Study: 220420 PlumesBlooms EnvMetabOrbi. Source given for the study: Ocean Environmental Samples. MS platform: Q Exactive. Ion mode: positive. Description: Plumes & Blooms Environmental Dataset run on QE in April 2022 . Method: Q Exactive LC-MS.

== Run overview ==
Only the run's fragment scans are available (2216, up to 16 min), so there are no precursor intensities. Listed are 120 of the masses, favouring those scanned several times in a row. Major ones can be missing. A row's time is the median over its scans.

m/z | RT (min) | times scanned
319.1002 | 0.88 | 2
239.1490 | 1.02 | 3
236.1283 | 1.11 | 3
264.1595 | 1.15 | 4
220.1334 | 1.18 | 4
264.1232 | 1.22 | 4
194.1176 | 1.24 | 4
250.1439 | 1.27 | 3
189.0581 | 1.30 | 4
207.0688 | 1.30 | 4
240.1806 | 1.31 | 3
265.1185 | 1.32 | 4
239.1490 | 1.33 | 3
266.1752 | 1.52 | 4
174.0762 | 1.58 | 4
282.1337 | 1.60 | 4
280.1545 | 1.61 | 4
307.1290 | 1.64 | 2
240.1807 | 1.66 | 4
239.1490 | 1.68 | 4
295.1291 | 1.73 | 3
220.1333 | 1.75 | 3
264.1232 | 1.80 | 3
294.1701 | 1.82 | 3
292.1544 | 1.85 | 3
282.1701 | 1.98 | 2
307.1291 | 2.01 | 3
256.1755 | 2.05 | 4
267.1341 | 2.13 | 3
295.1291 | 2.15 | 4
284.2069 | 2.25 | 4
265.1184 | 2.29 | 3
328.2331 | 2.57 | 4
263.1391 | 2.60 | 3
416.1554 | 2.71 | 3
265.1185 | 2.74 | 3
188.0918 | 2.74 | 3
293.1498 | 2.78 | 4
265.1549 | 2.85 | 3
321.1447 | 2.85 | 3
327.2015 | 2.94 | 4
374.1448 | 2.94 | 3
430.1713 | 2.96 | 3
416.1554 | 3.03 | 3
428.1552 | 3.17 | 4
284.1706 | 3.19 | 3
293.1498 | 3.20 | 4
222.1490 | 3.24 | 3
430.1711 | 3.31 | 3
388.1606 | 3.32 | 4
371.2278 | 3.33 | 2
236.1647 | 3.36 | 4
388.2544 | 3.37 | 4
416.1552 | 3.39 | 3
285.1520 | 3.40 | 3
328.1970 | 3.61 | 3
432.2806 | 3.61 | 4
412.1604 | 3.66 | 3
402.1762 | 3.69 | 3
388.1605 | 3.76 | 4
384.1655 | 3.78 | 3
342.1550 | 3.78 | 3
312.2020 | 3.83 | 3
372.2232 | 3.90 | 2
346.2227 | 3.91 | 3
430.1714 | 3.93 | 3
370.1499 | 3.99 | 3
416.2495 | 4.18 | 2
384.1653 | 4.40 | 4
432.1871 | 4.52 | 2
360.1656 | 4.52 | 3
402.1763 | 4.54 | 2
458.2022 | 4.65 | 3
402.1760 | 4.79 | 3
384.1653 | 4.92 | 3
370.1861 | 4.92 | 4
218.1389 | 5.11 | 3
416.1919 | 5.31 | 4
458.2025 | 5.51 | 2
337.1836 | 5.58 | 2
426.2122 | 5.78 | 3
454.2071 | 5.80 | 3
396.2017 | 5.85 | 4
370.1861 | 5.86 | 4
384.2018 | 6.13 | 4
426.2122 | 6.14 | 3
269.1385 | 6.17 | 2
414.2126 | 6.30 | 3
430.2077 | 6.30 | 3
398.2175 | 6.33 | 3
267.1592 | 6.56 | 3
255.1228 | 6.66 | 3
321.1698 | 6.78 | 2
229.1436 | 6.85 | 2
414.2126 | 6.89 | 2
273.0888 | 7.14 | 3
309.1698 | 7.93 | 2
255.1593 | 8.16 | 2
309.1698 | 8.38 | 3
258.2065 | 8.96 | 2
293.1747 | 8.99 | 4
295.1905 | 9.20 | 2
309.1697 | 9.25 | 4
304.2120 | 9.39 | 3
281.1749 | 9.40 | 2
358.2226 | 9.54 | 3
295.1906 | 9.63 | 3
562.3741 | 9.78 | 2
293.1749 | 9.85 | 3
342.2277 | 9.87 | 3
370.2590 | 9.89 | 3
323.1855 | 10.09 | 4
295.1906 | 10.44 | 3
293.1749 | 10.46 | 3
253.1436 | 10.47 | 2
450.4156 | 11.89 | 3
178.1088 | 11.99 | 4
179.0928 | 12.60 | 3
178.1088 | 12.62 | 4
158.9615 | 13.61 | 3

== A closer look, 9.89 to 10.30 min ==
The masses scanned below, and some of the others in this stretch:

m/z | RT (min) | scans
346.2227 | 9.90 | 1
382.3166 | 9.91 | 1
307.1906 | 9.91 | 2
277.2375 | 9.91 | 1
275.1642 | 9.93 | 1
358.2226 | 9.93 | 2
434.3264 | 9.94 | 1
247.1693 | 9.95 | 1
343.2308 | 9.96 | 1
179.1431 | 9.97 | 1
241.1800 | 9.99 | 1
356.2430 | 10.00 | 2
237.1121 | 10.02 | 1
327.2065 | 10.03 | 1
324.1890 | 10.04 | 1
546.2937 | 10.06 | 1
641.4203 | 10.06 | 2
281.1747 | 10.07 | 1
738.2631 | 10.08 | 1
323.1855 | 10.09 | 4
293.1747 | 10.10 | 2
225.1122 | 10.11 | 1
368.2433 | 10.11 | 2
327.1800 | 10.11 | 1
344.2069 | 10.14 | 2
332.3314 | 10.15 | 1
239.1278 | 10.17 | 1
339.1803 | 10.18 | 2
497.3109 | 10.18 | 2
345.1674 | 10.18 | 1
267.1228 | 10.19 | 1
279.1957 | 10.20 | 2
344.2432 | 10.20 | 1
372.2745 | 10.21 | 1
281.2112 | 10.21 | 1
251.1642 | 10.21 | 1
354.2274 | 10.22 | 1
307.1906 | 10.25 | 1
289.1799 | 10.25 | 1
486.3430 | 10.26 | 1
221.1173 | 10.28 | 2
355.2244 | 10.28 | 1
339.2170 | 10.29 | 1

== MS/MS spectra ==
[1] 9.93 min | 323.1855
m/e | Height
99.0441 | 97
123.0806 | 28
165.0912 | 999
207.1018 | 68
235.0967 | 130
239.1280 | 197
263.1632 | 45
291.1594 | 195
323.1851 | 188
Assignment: Ion C18H27O5+, likely [M+H]+ of C18H26O5; structure open.
Annotated peaks: m/z 323.1851 C18H27O5+ (precursor) | m/z 291.1594 C17H23O4+ loss of CH4O | m/z 239.1280 C13H19O4+ loss of C5H8O | m/z 235.0967 C13H15O4+ loss of C5H12O | m/z 207.1018 C12H15O3+ loss of C6H12O2 | m/z 165.0912 C10H13O2+ loss of C8H14O3 | m/z 99.0441 C5H7O2+

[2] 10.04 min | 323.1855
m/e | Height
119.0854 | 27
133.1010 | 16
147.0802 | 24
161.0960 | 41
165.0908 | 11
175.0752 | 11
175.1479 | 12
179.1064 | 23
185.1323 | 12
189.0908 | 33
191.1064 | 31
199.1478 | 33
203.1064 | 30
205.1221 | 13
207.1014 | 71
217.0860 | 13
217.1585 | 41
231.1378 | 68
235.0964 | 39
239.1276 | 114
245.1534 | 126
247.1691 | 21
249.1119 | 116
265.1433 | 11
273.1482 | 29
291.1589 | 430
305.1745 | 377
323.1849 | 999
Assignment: Composition C18H27O5+; not identified further.
Annotated peaks: m/z 323.1849 C18H27O5+ (precursor) | m/z 305.1745 C18H25O4+ loss of H2O | m/z 291.1589 C17H23O4+ loss of CH4O | m/z 273.1482 C17H21O3+ | m/z 249.1119 C14H17O4+ loss of C4H10O | m/z 247.1691 C16H23O2+ loss of C2H4O3 | m/z 245.1534 C16H21O2+ loss of C2H6O3 | m/z 239.1276 C13H19O4+ loss of C5H8O | m/z 235.0964 C13H15O4+ loss of C5H12O | m/z 231.1378 C15H19O2+ loss of C3H8O3 | m/z 217.1585 C15H21O+ loss of C3H6O4 | m/z 207.1014 C12H15O3+ loss of C6H12O2 | m/z 203.1064 C13H15O2+ loss of C5H12O3 | m/z 199.1478 C15H19+ loss of C3H8O5 | m/z 191.1064 C12H15O2+ loss of C6H12O3 | m/z 189.0908 C12H13O2+ loss of C6H14O3 | m/z 179.1064 C11H15O2+ loss of C7H12O3 | m/z 161.0960 C11H13O+ loss of C7H14O4 | m/z 147.0802 C10H11O+ loss of C8H16O4 | m/z 119.0854 C9H11+

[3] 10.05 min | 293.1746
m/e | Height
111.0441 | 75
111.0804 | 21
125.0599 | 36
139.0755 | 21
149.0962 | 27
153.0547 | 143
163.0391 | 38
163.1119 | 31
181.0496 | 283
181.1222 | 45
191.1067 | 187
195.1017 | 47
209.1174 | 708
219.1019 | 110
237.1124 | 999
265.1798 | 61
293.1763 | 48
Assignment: Composition C17H25O4+; not identified further.
Annotated peaks: m/z 293.1763 C17H25O4+ (precursor) | m/z 265.1798 C16H25O3+ loss of CO | m/z 237.1124 C13H17O4+ loss of C4H8 | m/z 219.1019 C13H15O3+ loss of C4H10O | m/z 209.1174 C12H17O3+ loss of C5H8O | m/z 195.1017 C11H15O3+ loss of C6H10O | m/z 191.1067 C12H15O2+ loss of C5H10O2 | m/z 181.1222 C11H17O2+ loss of C6H8O2 | m/z 181.0496 C9H9O4+ loss of C8H16 | m/z 153.0547 C8H9O3+ loss of C9H16O | m/z 111.0441 C6H7O2+ loss of C11H18O2

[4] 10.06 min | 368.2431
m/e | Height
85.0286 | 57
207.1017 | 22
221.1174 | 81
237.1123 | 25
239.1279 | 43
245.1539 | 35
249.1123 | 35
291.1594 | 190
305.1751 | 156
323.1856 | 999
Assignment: Composition C20H34NO5+; not identified further.
Annotated peaks: m/z 323.1856 C18H27O5+ loss of C2H7N | m/z 305.1751 C18H25O4+ | m/z 291.1594 C17H23O4+ | m/z 239.1279 C13H19O4+ loss of C7H15NO | m/z 221.1174 C13H17O3+ loss of C7H17NO2 | m/z 85.0286 C4H5O2+

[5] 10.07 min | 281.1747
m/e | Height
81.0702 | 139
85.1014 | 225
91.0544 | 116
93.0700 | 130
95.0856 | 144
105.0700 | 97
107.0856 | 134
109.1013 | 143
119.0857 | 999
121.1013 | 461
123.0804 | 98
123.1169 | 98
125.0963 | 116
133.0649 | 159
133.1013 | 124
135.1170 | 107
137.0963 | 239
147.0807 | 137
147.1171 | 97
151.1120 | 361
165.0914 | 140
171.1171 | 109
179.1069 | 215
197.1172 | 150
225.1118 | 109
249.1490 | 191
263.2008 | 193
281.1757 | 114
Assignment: Composition C16H25O4+; not identified further.
Annotated peaks: m/z 281.1757 C16H25O4+ (precursor) | m/z 249.1490 C15H21O3+ loss of CH4O | m/z 225.1118 C12H17O4+ loss of C4H8 | m/z 197.1172 C11H17O3+ loss of C5H8O | m/z 179.1069 C11H15O2+ loss of C5H10O2 | m/z 171.1171 C13H15+ | m/z 165.0914 C10H13O2+ loss of C6H12O2 | m/z 151.1120 C10H15O+ loss of C6H10O3 | m/z 147.1171 C11H15+ loss of C5H10O4 | m/z 147.0807 C10H11O+ loss of C6H14O3 | m/z 137.0963 C9H13O+ loss of C7H12O3 | m/z 135.1170 C10H15+ loss of C6H10O4 | m/z 133.1013 C10H13+ loss of C6H12O4 | m/z 133.0649 C9H9O+ loss of C7H16O3 | m/z 125.0963 C8H13O+ loss of C8H12O3 | m/z 123.1169 C9H15+ loss of C7H10O4 | m/z 123.0804 C8H11O+ loss of C8H14O3 | m/z 121.1013 C9H13+ loss of C7H12O4 | m/z 119.0857 C9H11+ loss of C7H14O4 | m/z 109.1013 C8H13+ loss of C8H12O4 | m/z 107.0856 C8H11+ loss of C8H14O4 | m/z 105.0700 C8H9+ loss of C8H16O4 | m/z 95.0856 C7H11+ loss of C9H14O4 | m/z 93.0700 C7H9+ loss of C9H16O4 | m/z 91.0544 C7H7+ loss of C9H18O4 | m/z 85.1014 C6H13+ loss of C10H12O4 | m/z 81.0702 C6H9+

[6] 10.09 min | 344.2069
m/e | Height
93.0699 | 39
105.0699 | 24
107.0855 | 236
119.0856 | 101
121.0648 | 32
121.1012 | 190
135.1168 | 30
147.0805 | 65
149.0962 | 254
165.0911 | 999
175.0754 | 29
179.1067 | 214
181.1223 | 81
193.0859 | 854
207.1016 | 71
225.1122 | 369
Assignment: Ion C17H30NO6+, likely [M+NH4]+ of C17H26O6; structure open.
Annotated peaks: m/z 225.1122 C12H17O4+ loss of C5H13NO2 | m/z 181.1223 C11H17O2+ loss of C6H13NO4 | m/z 179.1067 C11H15O2+ loss of C6H15NO4 | m/z 165.0911 C10H13O2+ loss of C7H17NO4 | m/z 149.0962 C10H13O+ loss of C7H17NO5 | m/z 147.0805 C10H11O+ | m/z 121.1012 C9H13+ | m/z 119.0856 C9H11+ | m/z 107.0855 C8H11+

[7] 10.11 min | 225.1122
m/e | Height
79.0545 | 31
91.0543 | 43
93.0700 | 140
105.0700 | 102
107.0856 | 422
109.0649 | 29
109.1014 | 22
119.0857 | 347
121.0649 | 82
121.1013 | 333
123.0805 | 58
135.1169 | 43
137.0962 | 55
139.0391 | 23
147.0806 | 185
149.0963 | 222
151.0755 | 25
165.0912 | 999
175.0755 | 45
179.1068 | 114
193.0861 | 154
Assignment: Composition C12H17O4+; not identified further.
Annotated peaks: m/z 193.0861 C11H13O3+ loss of CH4O | m/z 179.1068 C11H15O2+ loss of CH2O2 | m/z 175.0755 C11H11O2+ | m/z 165.0912 C10H13O2+ loss of C2H4O2 | m/z 149.0963 C10H13O+ loss of C2H4O3 | m/z 147.0806 C10H11O+ loss of C2H6O3 | m/z 137.0962 C9H13O+ loss of C3H4O3 | m/z 135.1169 C10H15+ loss of C2H2O4 | m/z 123.0805 C8H11O+ loss of C4H6O3 | m/z 121.1013 C9H13+ loss of C3H4O4 | m/z 121.0649 C8H9O+ loss of C4H8O3 | m/z 119.0857 C9H11+ loss of C3H6O4 | m/z 107.0856 C8H11+ loss of C4H6O4 | m/z 105.0700 C8H9+ loss of C4H8O4 | m/z 93.0700 C7H9+ loss of C5H8O4 | m/z 91.0543 C7H7+ loss of C5H10O4

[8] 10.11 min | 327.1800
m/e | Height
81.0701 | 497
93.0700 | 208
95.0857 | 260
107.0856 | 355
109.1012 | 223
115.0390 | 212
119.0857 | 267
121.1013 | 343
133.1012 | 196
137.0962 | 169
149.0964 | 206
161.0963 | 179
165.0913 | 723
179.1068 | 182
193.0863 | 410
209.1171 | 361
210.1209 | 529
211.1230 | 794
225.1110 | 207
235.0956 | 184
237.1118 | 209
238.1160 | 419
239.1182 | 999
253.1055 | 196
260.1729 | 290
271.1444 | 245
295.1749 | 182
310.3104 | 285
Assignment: Ion formula probably C17H27O6+. This ion alone may not settle the call.
Annotated peaks: m/z 237.1118 C13H17O4+ loss of C4H10O2 | m/z 209.1171 C12H17O3+ loss of C5H10O3 | m/z 193.0863 C11H13O3+ loss of C6H14O3 | m/z 179.1068 C11H15O2+ loss of C6H12O4 | m/z 165.0913 C10H13O2+ loss of C7H14O4 | m/z 161.0963 C11H13O+ loss of C6H14O5 | m/z 149.0964 C10H13O+ loss of C7H14O5 | m/z 137.0962 C9H13O+ loss of C8H14O5 | m/z 133.1012 C10H13+ loss of C7H14O6 | m/z 121.1013 C9H13+ | m/z 119.0857 C9H11+ | m/z 115.0390 C5H7O3+ | m/z 109.1012 C8H13+ | m/z 107.0856 C8H11+ | m/z 95.0857 C7H11+ | m/z 93.0700 C7H9+ | m/z 81.0701 C6H9+

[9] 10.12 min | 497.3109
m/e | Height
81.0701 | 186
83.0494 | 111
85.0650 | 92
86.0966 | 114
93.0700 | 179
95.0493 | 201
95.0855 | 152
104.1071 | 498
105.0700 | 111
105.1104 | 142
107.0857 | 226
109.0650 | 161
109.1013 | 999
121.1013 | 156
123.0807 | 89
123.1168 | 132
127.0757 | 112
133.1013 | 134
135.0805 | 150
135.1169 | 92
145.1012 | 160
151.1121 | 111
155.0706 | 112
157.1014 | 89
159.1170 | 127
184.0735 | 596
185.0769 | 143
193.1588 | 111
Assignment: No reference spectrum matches. Formula: undetermined. Fragments with one fitting formula: 159.1170 C12H15+, 157.1014 C12H13+, 155.0706 C8H11O3+, 151.1121 C10H15O+, 145.1012 C11H13+, 135.1169 C10H15+, 135.0805 C9H11O+, 133.1013 C10H13+, 127.0757 C7H11O2+, 123.1168 C9H15+, 123.0807 C8H11O+, 121.1013 C9H13+, 109.1013 C8H13+, 109.0650 C7H9O+, 107.0857 C8H11+, 105.0700 C8H9+, 104.1071 C5H14NO+, 95.0855 C7H11+, 95.0493 C6H7O+, 93.0700 C7H9+, 86.0966 C5H12N+, 85.0650 C5H9O+, 83.0494 C5H7O+, 81.0701 C6H9+. Commonly read as 104.1071 (choline), though other structures fit.

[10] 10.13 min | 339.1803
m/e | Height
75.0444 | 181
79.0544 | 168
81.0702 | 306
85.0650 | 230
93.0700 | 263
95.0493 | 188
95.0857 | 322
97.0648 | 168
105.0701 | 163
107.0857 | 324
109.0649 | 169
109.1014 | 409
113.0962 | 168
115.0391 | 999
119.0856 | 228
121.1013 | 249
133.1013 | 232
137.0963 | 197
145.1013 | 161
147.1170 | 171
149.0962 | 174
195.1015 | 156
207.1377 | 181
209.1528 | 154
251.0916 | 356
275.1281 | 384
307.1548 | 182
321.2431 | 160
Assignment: Ion formula probably C18H27O6+.
Annotated peaks: m/z 307.1548 C17H23O5+ loss of CH4O | m/z 275.1281 C16H19O4+ | m/z 251.0916 C13H15O5+ loss of C5H12O | m/z 207.1377 C13H19O2+ loss of C5H8O4 | m/z 195.1015 C11H15O3+ loss of C7H12O3 | m/z 149.0962 C10H13O+ loss of C8H14O5 | m/z 147.1170 C11H15+ loss of C7H12O6 | m/z 145.1013 C11H13+ loss of C7H14O6 | m/z 137.0963 C9H13O+ | m/z 133.1013 C10H13+ | m/z 121.1013 C9H13+ | m/z 119.0856 C9H11+ | m/z 115.0391 C5H7O3+ | m/z 113.0962 C7H13O+ | m/z 109.1014 C8H13+ | m/z 109.0649 C7H9O+ | m/z 107.0857 C8H11+ | m/z 105.0701 C8H9+ | m/z 97.0648 C6H9O+ | m/z 95.0857 C7H11+ | m/z 95.0493 C6H7O+ | m/z 93.0700 C7H9+ | m/z 85.0650 C5H9O+ | m/z 81.0702 C6H9+ | m/z 79.0544 C6H7+ | m/z 75.0444 C3H7O2+

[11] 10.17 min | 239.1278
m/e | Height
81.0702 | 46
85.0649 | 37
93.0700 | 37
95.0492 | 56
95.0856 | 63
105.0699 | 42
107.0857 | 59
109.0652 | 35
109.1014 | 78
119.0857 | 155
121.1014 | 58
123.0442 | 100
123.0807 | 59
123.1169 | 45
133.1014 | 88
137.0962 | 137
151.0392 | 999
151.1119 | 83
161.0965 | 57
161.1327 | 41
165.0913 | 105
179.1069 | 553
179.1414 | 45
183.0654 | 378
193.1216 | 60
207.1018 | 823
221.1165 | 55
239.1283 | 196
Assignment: Composition C13H19O4+; not identified further.
Annotated peaks: m/z 239.1283 C13H19O4+ (precursor) | m/z 221.1165 C13H17O3+ loss of H2O | m/z 207.1018 C12H15O3+ loss of CH4O | m/z 193.1216 C12H17O2+ loss of CH2O2 | m/z 183.0654 C9H11O4+ loss of C4H8 | m/z 179.1069 C11H15O2+ loss of C2H4O2 | m/z 165.0913 C10H13O2+ loss of C3H6O2 | m/z 161.1327 C12H17+ loss of CH2O4 | m/z 161.0965 C11H13O+ loss of C2H6O3 | m/z 151.1119 C10H15O+ loss of C3H4O3 | m/z 151.0392 C8H7O3+ loss of C5H12O | m/z 137.0962 C9H13O+ loss of C4H6O3 | m/z 133.1014 C10H13+ loss of C3H6O4 | m/z 123.1169 C9H15+ loss of C4H4O4 | m/z 123.0807 C8H11O+ loss of C5H8O3 | m/z 123.0442 C7H7O2+ loss of C6H12O2 | m/z 121.1014 C9H13+ loss of C4H6O4 | m/z 119.0857 C9H11+ loss of C4H8O4 | m/z 109.1014 C8H13+ loss of C5H6O4 | m/z 107.0857 C8H11+ loss of C5H8O4 | m/z 105.0699 C8H9+ loss of C5H10O4 | m/z 95.0856 C7H11+ loss of C6H8O4 | m/z 95.0492 C6H7O+ loss of C7H12O3 | m/z 81.0702 C6H9+ loss of C7H10O4

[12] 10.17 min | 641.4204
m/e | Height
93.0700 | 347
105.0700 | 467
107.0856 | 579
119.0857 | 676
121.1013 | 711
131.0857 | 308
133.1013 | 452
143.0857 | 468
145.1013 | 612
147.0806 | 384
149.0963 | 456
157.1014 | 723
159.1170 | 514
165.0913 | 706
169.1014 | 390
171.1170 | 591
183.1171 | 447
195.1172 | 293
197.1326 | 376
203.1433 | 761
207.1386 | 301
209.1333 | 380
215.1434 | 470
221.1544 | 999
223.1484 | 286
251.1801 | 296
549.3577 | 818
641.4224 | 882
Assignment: Composition C42H57O5+; not identified further. Class: Prenol lipids.
Chance of each structure for C42H58O6 [M+H-H2O]+: Fucoxanthin, CC(=O)OC1CC(C)(C)C(=C=CC(C)=CC=CC(C)=CC=CC=C(C)C=CC=C(C)C(=O)CC23OC2(C)CC(O)CC3(C)C)C(C)(O)C1: 0.23 | not listed: 0.77
Annotated peaks: m/z 641.4224 C42H57O5+ (precursor) | m/z 549.3577 C35H49O5+ loss of C7H8 | m/z 251.1801 C19H23+ | m/z 223.1484 C17H19+ | m/z 221.1544 C14H21O2+ | m/z 215.1434 C15H19O+ | m/z 209.1333 C16H17+ | m/z 207.1386 C13H19O2+ | m/z 203.1433 C14H19O+ | m/z 197.1326 C15H17+ | m/z 195.1172 C15H15+ | m/z 183.1171 C14H15+ | m/z 171.1170 C13H15+ | m/z 169.1014 C13H13+ | m/z 165.0913 C10H13O2+ | m/z 159.1170 C12H15+ | m/z 157.1014 C12H13+ | m/z 149.0963 C10H13O+ | m/z 147.0806 C10H11O+ | m/z 145.1013 C11H13+ | m/z 143.0857 C11H11+ | m/z 133.1013 C10H13+ | m/z 131.0857 C10H11+ | m/z 121.1013 C9H13+ | m/z 119.0857 C9H11+ | m/z 107.0856 C8H11+ | m/z 105.0700 C8H9+ | m/z 93.0700 C7H9+

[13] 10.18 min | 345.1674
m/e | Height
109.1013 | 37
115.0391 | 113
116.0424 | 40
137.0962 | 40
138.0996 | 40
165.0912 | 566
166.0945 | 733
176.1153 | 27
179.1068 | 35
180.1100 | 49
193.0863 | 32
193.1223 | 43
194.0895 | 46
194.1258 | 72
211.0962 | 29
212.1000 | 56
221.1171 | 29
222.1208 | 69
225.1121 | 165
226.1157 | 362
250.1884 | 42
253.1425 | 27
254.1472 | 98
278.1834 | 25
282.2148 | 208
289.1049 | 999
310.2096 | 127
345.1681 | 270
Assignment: Composition C18H26NaO5+; not identified further. This ion alone may not settle the call.
Annotated peaks: m/z 345.1681 C18H26NaO5+ (precursor) | m/z 289.1049 C14H18NaO5+ loss of C4H8 | m/z 225.1121 C12H17O4+ loss of C6H9NaO | m/z 193.1223 C12H17O2+ loss of C6H9NaO3 | m/z 165.0912 C10H13O2+ loss of C8H13NaO3 | m/z 115.0391 C5H7O3+

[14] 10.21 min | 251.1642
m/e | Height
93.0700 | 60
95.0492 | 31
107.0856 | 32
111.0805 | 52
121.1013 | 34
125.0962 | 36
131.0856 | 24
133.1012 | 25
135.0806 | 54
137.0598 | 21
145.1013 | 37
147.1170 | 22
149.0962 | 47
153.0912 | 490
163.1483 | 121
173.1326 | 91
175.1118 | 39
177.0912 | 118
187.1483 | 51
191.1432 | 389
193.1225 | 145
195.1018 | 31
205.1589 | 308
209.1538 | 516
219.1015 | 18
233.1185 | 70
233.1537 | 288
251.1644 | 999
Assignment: Ion C15H23O3+, likely [M+H]+ of C15H22O3; structure open.
Annotated peaks: m/z 251.1644 C15H23O3+ (precursor) | m/z 233.1537 C15H21O2+ loss of H2O | m/z 209.1538 C13H21O2+ loss of C2H2O | m/z 205.1589 C14H21O+ loss of CH2O2 | m/z 195.1018 C11H15O3+ loss of C4H8 | m/z 193.1225 C12H17O2+ loss of C3H6O | m/z 191.1432 C13H19O+ loss of C2H4O2 | m/z 187.1483 C14H19+ loss of CH2O2 + H2O | m/z 177.0912 C11H13O2+ loss of C4H10O | m/z 175.1118 C12H15O+ loss of C3H8O2 | m/z 173.1326 C13H17+ loss of C2H6O3 | m/z 163.1483 C12H19+ loss of C3H4O3 | m/z 153.0912 C9H13O2+ loss of C6H10O | m/z 149.0962 C10H13O+ loss of C5H10O2 | m/z 147.1170 C11H15+ loss of C4H8O3 | m/z 145.1013 C11H13+ loss of C4H10O3 | m/z 137.0598 C8H9O2+ loss of C7H14O | m/z 135.0806 C9H11O+ loss of C6H12O2 | m/z 133.1012 C10H13+ loss of C5H10O3 | m/z 131.0856 C10H11+ loss of C5H12O3 | m/z 125.0962 C8H13O+ loss of C7H10O2 | m/z 121.1013 C9H13+ loss of C6H10O3 | m/z 111.0805 C7H11O+ loss of C8H12O2 | m/z 107.0856 C8H11+ loss of C7H12O3 | m/z 95.0492 C6H7O+ loss of C9H16O2 | m/z 93.0700 C7H9+ loss of C8H14O3

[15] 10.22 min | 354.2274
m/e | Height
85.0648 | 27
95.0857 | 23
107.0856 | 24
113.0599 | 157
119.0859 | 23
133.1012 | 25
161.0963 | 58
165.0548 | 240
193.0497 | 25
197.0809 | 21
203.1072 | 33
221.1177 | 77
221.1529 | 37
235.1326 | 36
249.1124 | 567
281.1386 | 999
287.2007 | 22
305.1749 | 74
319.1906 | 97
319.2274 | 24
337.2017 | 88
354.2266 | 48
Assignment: Ion C19H32NO5+, likely [M+NH4]+ of C19H28O5; structure open.
Annotated peaks: m/z 354.2266 C19H32NO5+ (precursor) | m/z 337.2017 C19H29O5+ loss of NH3 | m/z 319.1906 C19H27O4+ loss of H2O + NH3 | m/z 305.1749 C18H25O4+ | m/z 281.1386 C15H21O5+ loss of C4H11N | m/z 221.1177 C13H17O3+ loss of C6H15NO2 | m/z 165.0548 C9H9O3+ loss of C10H23NO2 | m/z 161.0963 C11H13O+ loss of C8H19NO4 | m/z 113.0599 C6H9O2+

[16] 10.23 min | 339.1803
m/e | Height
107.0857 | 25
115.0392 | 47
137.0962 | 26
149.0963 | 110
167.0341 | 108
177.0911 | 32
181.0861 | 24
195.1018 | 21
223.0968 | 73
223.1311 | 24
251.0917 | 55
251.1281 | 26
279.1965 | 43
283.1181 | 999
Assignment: Ion C18H27O6+, likely [M+H]+ of C18H26O6; structure open.
Annotated peaks: m/z 283.1181 C14H19O6+ loss of C4H8 | m/z 251.0917 C13H15O5+ loss of C5H12O | m/z 223.0968 C12H15O4+ loss of C6H12O2 | m/z 167.0341 C8H7O4+ loss of C10H20O2 | m/z 149.0963 C10H13O+ loss of C8H14O5 | m/z 115.0392 C5H7O3+

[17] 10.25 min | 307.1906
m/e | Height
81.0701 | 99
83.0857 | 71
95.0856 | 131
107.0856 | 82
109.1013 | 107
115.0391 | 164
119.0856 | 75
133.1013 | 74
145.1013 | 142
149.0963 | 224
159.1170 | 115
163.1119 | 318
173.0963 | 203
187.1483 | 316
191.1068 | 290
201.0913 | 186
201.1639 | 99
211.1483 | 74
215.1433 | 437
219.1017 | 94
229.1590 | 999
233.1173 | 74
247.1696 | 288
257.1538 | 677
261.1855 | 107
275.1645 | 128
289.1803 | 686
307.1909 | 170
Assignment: Composition C18H27O4+; not identified further.
Annotated peaks: m/z 307.1909 C18H27O4+ (precursor) | m/z 289.1803 C18H25O3+ loss of H2O | m/z 275.1645 C17H23O3+ loss of CH4O | m/z 261.1855 C17H25O2+ loss of CH2O2 | m/z 257.1538 C17H21O2+ | m/z 247.1696 C16H23O2+ loss of C2H4O2 | m/z 233.1173 C14H17O3+ loss of C4H10O | m/z 229.1590 C16H21O+ loss of C2H6O3 | m/z 219.1017 C13H15O3+ loss of C5H12O | m/z 215.1433 C15H19O+ loss of C3H8O3 | m/z 211.1483 C16H19+ | m/z 201.1639 C15H21+ loss of C3H6O4 | m/z 191.1068 C12H15O2+ loss of C6H12O2 | m/z 187.1483 C14H19+ loss of C4H8O4 | m/z 173.0963 C12H13O+ loss of C6H14O3 | m/z 163.1119 C11H15O+ loss of C7H12O3 | m/z 159.1170 C12H15+ loss of C6H12O4 | m/z 149.0963 C10H13O+ loss of C8H14O3 | m/z 145.1013 C11H13+ loss of C7H14O4 | m/z 133.1013 C10H13+ loss of C8H14O4 | m/z 119.0856 C9H11+ loss of C9H16O4 | m/z 115.0391 C5H7O3+ loss of C13H20O | m/z 109.1013 C8H13+ loss of C10H14O4 | m/z 107.0856 C8H11+ | m/z 95.0856 C7H11+ | m/z 83.0857 C6H11+ | m/z 81.0701 C6H9+

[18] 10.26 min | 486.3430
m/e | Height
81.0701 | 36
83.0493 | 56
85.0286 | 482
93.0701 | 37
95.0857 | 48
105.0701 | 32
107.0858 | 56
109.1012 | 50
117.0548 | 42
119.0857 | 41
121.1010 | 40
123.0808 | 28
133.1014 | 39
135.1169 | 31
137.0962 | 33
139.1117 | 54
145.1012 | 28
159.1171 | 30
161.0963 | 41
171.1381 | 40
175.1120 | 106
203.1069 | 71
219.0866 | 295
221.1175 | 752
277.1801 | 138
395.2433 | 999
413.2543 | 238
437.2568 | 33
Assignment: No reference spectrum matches. Candidate ion formulas, none certain: C26H48NO7+, score 0.44. Fragments with one fitting formula: 139.1117 C9H15O+, 107.0858 C8H11+, 85.0286 C4H5O2+, 83.0493 C5H7O+.

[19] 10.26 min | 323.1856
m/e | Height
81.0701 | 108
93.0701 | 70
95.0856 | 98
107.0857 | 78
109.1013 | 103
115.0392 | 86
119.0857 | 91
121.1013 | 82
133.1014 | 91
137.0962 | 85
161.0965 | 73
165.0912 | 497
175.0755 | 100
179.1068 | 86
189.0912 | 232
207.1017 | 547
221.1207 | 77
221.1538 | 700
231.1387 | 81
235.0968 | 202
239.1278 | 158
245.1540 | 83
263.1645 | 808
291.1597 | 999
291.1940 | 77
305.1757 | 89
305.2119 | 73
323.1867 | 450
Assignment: Composition C18H27O5+; not identified further.
Annotated peaks: m/z 323.1867 C18H27O5+ (precursor) | m/z 305.1757 C18H25O4+ loss of H2O | m/z 291.1597 C17H23O4+ loss of CH4O | m/z 263.1645 C16H23O3+ loss of C2H4O2 | m/z 245.1540 C16H21O2+ loss of C2H6O3 | m/z 239.1278 C13H19O4+ loss of C5H8O | m/z 235.0968 C13H15O4+ loss of C5H12O | m/z 231.1387 C15H19O2+ loss of C3H8O3 | m/z 221.1538 C14H21O2+ loss of C4H6O3 | m/z 207.1017 C12H15O3+ loss of C6H12O2 | m/z 189.0912 C12H13O2+ loss of C6H14O3 | m/z 179.1068 C11H15O2+ loss of C7H12O3 | m/z 175.0755 C11H11O2+ loss of C7H16O3 | m/z 165.0912 C10H13O2+ loss of C8H14O3 | m/z 161.0965 C11H13O+ loss of C7H14O4 | m/z 137.0962 C9H13O+ loss of C9H14O4 | m/z 133.1014 C10H13+ loss of C8H14O5 | m/z 121.1013 C9H13+ | m/z 119.0857 C9H11+ | m/z 115.0392 C5H7O3+ | m/z 109.1013 C8H13+ | m/z 107.0857 C8H11+ | m/z 95.0856 C7H11+ | m/z 93.0701 C7H9+ | m/z 81.0701 C6H9+

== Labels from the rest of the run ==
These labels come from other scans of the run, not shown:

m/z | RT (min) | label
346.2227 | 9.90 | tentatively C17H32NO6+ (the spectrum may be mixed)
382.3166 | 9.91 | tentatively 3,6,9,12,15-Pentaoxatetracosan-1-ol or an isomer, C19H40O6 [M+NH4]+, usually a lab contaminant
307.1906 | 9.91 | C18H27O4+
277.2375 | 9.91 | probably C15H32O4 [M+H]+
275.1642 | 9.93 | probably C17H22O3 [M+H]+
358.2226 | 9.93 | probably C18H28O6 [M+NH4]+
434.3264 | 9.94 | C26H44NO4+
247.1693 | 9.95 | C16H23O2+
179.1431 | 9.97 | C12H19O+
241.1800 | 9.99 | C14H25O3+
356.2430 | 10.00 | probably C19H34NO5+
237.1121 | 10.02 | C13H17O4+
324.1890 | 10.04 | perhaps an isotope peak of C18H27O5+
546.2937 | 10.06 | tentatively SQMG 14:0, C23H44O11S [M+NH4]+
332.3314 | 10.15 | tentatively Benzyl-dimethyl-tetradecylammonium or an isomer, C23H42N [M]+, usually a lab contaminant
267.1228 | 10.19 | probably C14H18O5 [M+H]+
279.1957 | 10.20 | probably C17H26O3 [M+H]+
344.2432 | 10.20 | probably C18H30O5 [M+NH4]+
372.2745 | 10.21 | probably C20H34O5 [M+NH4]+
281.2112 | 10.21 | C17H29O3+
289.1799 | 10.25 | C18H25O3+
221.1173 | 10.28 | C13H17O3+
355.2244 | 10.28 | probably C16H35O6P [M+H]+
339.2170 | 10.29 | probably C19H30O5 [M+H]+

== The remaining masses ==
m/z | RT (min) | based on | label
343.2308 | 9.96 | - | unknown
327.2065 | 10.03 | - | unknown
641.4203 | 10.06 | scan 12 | C42H57O5+
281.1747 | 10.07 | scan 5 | C16H25O4+
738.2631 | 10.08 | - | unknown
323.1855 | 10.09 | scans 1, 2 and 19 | probably C18H26O5 [M+H]+
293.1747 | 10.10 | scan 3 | C17H25O4+
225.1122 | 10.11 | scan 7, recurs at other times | C12H17O4+ (perhaps background, or a peak's tail)
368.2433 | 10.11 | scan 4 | C20H34NO5+
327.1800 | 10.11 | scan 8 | tentatively C17H27O6+
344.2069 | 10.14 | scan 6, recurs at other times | probably C17H26O6 [M+NH4]+ (perhaps background, or a peak's tail)
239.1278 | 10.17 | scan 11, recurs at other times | C13H19O4+ (perhaps background, or a peak's tail)
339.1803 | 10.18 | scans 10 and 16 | probably C18H26O6 [M+H]+
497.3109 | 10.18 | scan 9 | unknown
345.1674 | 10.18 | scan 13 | probably C18H26NaO5+
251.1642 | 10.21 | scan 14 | probably C15H22O3 [M+H]+
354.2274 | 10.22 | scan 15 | probably C19H28O5 [M+NH4]+
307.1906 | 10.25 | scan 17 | C18H27O4+
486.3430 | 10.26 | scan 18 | unknown